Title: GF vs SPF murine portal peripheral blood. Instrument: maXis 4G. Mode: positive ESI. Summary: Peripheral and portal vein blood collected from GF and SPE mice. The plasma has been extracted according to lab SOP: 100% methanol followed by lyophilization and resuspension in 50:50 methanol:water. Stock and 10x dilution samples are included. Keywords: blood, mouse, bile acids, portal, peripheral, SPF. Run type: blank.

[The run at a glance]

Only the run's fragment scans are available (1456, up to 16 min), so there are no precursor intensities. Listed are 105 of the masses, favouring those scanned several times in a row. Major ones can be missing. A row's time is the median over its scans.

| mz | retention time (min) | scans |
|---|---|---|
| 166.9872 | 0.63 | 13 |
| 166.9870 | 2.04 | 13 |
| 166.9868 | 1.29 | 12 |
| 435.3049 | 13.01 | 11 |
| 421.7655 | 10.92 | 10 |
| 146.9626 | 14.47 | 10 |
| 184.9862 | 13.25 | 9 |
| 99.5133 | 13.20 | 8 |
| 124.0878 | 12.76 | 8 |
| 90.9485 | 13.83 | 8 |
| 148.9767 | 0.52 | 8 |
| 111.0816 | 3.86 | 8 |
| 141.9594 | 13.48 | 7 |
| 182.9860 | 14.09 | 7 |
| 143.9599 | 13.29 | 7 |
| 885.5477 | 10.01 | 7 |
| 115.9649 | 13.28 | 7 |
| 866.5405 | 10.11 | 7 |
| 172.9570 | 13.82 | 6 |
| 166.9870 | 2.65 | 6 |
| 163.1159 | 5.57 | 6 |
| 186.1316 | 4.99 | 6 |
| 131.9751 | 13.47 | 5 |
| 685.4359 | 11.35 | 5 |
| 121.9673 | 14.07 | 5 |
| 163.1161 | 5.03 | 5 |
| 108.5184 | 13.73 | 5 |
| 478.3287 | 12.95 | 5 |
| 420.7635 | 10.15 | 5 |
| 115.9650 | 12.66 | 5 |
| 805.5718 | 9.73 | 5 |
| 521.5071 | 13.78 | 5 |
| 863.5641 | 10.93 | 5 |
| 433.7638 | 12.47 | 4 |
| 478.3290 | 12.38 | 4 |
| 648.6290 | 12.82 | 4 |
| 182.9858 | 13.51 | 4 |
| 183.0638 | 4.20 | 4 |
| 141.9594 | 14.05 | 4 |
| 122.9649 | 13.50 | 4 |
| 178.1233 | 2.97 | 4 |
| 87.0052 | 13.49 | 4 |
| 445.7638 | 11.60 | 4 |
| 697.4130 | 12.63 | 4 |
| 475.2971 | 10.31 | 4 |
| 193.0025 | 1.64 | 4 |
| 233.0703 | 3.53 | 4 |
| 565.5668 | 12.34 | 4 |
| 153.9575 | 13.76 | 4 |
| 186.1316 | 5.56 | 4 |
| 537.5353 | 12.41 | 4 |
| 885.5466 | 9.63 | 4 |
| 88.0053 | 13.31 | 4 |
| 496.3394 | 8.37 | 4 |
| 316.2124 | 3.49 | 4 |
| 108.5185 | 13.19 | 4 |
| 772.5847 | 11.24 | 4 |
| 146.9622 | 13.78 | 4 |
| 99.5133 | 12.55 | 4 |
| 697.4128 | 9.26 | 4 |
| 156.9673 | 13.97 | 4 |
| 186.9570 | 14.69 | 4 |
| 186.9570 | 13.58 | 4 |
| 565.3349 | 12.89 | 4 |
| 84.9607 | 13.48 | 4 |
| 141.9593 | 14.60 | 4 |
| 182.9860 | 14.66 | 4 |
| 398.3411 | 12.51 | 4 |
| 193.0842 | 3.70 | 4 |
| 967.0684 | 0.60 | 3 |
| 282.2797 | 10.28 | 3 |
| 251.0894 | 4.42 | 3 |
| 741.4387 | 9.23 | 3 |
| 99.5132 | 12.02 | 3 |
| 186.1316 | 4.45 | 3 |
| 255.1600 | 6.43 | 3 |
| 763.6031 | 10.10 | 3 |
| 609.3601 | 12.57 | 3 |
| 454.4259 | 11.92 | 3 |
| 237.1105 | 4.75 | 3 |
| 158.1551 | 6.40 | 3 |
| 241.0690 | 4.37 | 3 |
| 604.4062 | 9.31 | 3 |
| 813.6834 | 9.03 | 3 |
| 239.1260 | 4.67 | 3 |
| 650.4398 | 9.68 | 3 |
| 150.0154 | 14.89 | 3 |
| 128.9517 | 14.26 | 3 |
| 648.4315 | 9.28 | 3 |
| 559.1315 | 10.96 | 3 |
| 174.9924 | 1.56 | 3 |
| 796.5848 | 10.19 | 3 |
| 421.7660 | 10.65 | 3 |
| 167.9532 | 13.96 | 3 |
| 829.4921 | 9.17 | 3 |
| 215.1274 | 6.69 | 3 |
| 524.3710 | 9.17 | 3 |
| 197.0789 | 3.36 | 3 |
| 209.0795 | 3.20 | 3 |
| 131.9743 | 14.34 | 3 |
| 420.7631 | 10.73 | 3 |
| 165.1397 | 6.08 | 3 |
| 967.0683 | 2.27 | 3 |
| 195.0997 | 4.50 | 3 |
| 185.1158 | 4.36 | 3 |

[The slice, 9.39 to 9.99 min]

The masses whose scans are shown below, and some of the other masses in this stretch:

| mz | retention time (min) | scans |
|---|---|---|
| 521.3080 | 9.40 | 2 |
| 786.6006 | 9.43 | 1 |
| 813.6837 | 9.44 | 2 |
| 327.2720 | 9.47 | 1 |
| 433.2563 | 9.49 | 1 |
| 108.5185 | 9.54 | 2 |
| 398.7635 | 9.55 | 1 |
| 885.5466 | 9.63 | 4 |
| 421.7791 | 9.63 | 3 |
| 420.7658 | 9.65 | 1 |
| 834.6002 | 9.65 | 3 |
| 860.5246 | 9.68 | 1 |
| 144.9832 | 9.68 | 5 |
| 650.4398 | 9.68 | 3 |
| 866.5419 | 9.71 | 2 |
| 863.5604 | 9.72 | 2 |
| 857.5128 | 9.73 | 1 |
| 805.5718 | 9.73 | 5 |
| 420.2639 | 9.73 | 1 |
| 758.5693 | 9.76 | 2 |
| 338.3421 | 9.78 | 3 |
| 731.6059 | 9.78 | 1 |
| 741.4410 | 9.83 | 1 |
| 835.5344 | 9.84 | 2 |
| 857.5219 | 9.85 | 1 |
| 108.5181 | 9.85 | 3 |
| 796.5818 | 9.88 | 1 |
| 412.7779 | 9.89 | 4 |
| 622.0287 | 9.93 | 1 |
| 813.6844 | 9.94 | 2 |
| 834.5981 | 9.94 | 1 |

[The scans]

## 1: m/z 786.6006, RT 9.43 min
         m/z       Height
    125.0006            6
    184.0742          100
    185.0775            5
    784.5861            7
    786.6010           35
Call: Level 3: PC 36:2 | C44H84NO8P | [M+H]+. Only the total of carbons and double bonds is known.
Peak assignments: 786.6010: C44H85NO8P+ (precursor); 184.0742: C5H15NO4P+; 125.0006: C2H6O4P+

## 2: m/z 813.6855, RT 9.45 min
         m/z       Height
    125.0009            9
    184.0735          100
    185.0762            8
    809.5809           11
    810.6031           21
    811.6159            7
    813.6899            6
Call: C47H94N2O6P+; most likely C47H93N2O6P as [M+H]+. No structure assigned. Estimated probability 0.91. Likely class: Sphingolipids.
Peak assignments: 813.6899: C47H94N2O6P+ (precursor); 184.0735: C5H15NO4P+; 125.0009: C2H6O4P+

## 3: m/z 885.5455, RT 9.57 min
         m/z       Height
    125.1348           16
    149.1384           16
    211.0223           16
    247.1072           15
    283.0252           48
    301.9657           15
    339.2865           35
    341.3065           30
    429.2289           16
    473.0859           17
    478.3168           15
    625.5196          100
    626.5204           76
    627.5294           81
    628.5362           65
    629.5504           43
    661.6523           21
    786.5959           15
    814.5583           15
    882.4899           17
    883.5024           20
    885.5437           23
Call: Tentatively the lipid PI 38:5 (C47H81O13P, [M+H]+). This scan alone may not settle the call. Estimated probability 0.65.
Peak assignments: 885.5437: C47H82O13P+ (precursor); 341.3065: C21H41O3+

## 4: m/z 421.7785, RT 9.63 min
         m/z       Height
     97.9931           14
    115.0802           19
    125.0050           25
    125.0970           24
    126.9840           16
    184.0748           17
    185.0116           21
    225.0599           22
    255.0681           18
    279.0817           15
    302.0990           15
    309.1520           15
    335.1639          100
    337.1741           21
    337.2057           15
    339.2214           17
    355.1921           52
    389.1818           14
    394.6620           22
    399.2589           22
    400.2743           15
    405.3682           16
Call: No confident formula. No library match.

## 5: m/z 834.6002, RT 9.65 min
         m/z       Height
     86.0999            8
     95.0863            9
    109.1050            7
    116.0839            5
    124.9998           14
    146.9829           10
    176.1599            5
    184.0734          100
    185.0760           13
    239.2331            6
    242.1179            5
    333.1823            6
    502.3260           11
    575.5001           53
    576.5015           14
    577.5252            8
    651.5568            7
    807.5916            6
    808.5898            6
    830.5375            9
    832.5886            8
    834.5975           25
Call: Lipid PC 40:6 (C48H84NO8P, [M+H]+); chains and positions are not fixed. Estimated probability 0.90.
Peak assignments: 834.5975: C48H85NO8P+ (precursor); 808.5898: C46H83NO8P+ (C2H2 lost); 807.5916: C47H84O8P+ (HCN lost); 502.3260: C30H47O4P+•; 184.0734: C5H15NO4P+; 124.9998: C2H6O4P+; 95.0863: C7H11+

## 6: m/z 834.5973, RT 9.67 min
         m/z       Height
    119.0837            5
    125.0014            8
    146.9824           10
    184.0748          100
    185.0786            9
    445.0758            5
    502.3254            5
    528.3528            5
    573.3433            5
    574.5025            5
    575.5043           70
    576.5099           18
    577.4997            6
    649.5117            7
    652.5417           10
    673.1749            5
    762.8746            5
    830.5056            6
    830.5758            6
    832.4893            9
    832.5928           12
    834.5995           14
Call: Tentatively the lipid PC 40:6 (C48H84NO8P, [M+H]+). Estimated probability 0.57.
Peak assignments: 575.5043: C37H67O4+; 184.0748: C5H15NO4P+; 125.0014: C2H6O4P+

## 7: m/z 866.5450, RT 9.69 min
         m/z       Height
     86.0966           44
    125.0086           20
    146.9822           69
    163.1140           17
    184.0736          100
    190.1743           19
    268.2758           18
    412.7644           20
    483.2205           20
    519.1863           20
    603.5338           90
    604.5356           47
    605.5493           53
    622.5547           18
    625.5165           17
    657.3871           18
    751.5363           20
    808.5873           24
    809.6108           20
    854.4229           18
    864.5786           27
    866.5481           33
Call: No confident formula. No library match.

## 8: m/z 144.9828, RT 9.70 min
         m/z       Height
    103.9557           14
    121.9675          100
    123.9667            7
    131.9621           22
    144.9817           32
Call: Likely inorganic or metal-containing ion. Estimated probability 0.80.

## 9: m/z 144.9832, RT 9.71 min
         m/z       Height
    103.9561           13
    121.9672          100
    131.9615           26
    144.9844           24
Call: Ion formula probably C5H2N2NaS+. The call may need more than this one scan. Some main peaks are unassigned, so the spectrum may be mixed.

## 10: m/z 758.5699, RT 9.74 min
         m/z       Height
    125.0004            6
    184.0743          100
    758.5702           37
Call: Tentatively the lipid PC 34:2 (C42H80NO8P, [M+H]+). Estimated probability 0.54.
Peak assignments: 758.5702: C42H81NO8P+ (precursor); 184.0743: C5H15NO4P+; 125.0004: C2H6O4P+

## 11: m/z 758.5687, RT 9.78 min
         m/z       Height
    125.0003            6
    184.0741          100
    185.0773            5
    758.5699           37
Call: Lipid: PC 34:2 (C42H80NO8P, [M+H]+). Only the total of carbons and double bonds is known.
Peak assignments: 758.5699: C42H81NO8P+ (precursor); 184.0741: C5H15NO4P+; 125.0003: C2H6O4P+

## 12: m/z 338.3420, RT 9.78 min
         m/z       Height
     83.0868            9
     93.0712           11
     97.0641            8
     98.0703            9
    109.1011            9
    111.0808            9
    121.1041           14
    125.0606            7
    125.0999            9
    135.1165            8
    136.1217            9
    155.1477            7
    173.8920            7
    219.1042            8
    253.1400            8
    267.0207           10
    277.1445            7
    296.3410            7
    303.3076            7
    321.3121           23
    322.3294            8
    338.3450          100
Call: Ion formula probably C22H44NO+.

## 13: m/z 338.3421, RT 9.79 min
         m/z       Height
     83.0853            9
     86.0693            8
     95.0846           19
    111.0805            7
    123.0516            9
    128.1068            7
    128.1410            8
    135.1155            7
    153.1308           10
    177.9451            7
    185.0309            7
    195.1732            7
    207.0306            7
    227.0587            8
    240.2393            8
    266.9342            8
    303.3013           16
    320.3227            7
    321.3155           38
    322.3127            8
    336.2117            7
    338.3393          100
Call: No confident formula. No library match.

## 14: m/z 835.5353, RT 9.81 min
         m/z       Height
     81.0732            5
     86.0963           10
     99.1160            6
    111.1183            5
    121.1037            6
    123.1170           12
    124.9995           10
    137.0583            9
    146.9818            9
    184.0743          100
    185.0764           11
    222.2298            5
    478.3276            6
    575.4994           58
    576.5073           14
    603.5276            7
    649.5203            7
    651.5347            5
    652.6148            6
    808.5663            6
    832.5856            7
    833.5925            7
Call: No confident formula. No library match.

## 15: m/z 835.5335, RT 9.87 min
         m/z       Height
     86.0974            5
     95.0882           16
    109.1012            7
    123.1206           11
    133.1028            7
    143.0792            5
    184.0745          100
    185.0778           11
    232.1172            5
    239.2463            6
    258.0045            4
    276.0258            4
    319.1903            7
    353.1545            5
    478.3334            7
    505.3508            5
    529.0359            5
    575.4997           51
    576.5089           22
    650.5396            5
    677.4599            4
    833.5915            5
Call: No confident formula. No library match.

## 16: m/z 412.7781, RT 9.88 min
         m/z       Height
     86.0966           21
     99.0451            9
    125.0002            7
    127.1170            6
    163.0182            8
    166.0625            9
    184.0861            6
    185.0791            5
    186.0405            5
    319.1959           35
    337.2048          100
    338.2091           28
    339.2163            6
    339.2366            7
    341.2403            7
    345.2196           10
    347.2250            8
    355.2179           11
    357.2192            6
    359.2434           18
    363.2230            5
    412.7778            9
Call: No confident formula. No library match.

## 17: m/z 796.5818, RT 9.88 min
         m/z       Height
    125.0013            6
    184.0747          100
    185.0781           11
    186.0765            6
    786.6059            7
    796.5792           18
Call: Ion formula probably C45H83NO8P+.
Peak assignments: 184.0747: C5H15NO4P+; 125.0013: C2H6O4P+

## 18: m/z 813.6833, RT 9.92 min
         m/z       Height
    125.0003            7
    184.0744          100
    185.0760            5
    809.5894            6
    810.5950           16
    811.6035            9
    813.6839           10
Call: C47H94N2O6P+; most likely C47H93N2O6P as [M+H]+. No structure assigned. Estimated probability 0.94. Likely class: Sphingolipids.
Peak assignments: 813.6839: C47H94N2O6P+ (precursor); 184.0744: C5H15NO4P+; 125.0003: C2H6O4P+

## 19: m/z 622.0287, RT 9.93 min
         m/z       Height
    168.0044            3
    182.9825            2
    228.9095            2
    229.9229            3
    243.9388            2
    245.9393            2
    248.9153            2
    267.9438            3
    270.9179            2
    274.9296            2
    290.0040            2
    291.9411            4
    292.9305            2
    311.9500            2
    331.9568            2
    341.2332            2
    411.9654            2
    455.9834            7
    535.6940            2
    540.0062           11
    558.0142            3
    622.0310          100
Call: Precursor loses CH2O2 + H2O to 558.0142. No confident formula. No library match.

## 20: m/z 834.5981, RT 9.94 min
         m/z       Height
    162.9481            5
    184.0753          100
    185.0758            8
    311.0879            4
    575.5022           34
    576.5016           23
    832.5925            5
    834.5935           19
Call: Lipid: PC 40:6 (C48H84NO8P, [M+H]+). Only the total of carbons and double bonds is known.
Peak assignments: 576.5016: C36H66NO4+; 184.0753: C5H15NO4P+

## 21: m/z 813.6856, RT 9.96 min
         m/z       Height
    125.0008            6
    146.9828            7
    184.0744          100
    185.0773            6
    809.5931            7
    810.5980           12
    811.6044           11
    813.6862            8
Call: C47H94N2O6P+; most likely C47H93N2O6P as [M+H]+. No structure assigned. Estimated probability 0.94.
Peak assignments: 813.6862: C47H94N2O6P+ (precursor); 184.0744: C5H15NO4P+; 125.0008: C2H6O4P+

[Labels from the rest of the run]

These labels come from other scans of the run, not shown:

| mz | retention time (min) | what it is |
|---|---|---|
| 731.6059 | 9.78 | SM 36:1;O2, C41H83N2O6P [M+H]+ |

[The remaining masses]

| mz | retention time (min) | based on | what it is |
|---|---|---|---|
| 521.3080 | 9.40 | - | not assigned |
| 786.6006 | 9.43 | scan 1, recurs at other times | PC 36:2, C44H84NO8P [M+H]+ (perhaps background, or a peak's tail) |
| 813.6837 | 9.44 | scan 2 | probably C47H93N2O6P [M+H]+ |
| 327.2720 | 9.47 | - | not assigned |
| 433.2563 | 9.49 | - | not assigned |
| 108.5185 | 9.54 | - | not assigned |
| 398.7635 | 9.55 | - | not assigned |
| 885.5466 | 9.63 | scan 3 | tentatively PI 38:5, C47H81O13P [M+H]+ |
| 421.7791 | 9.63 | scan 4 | not assigned |
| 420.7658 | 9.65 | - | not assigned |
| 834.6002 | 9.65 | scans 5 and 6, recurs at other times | PC 40:6, C48H84NO8P [M+H]+ (perhaps background, or a peak's tail) |
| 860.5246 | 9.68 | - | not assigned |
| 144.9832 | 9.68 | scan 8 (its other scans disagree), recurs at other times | probably an inorganic or metal-containing ion (perhaps background, or a peak's tail) |
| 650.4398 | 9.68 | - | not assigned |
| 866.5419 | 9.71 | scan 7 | not assigned |
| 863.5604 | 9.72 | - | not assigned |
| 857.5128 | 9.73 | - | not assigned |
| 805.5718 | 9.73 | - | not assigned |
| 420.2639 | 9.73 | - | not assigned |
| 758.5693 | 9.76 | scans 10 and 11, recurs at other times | PC 34:2, C42H80NO8P [M+H]+ (perhaps background, or a peak's tail) |
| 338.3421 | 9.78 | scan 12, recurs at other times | tentatively C22H44NO+ (perhaps background, or a peak's tail) |
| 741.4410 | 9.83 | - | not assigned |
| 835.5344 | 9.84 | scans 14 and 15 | not assigned |
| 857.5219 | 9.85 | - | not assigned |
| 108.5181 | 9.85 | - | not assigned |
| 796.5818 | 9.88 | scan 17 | tentatively C45H83NO8P+ |
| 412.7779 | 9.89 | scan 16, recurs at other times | not assigned (perhaps background, or a peak's tail) |
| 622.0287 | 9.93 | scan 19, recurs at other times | not assigned (perhaps background, or a peak's tail) |
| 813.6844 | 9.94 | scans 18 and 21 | probably C47H93N2O6P [M+H]+ |
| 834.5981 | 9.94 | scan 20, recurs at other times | PC 40:6, C48H84NO8P [M+H]+ (perhaps background, or a peak's tail) |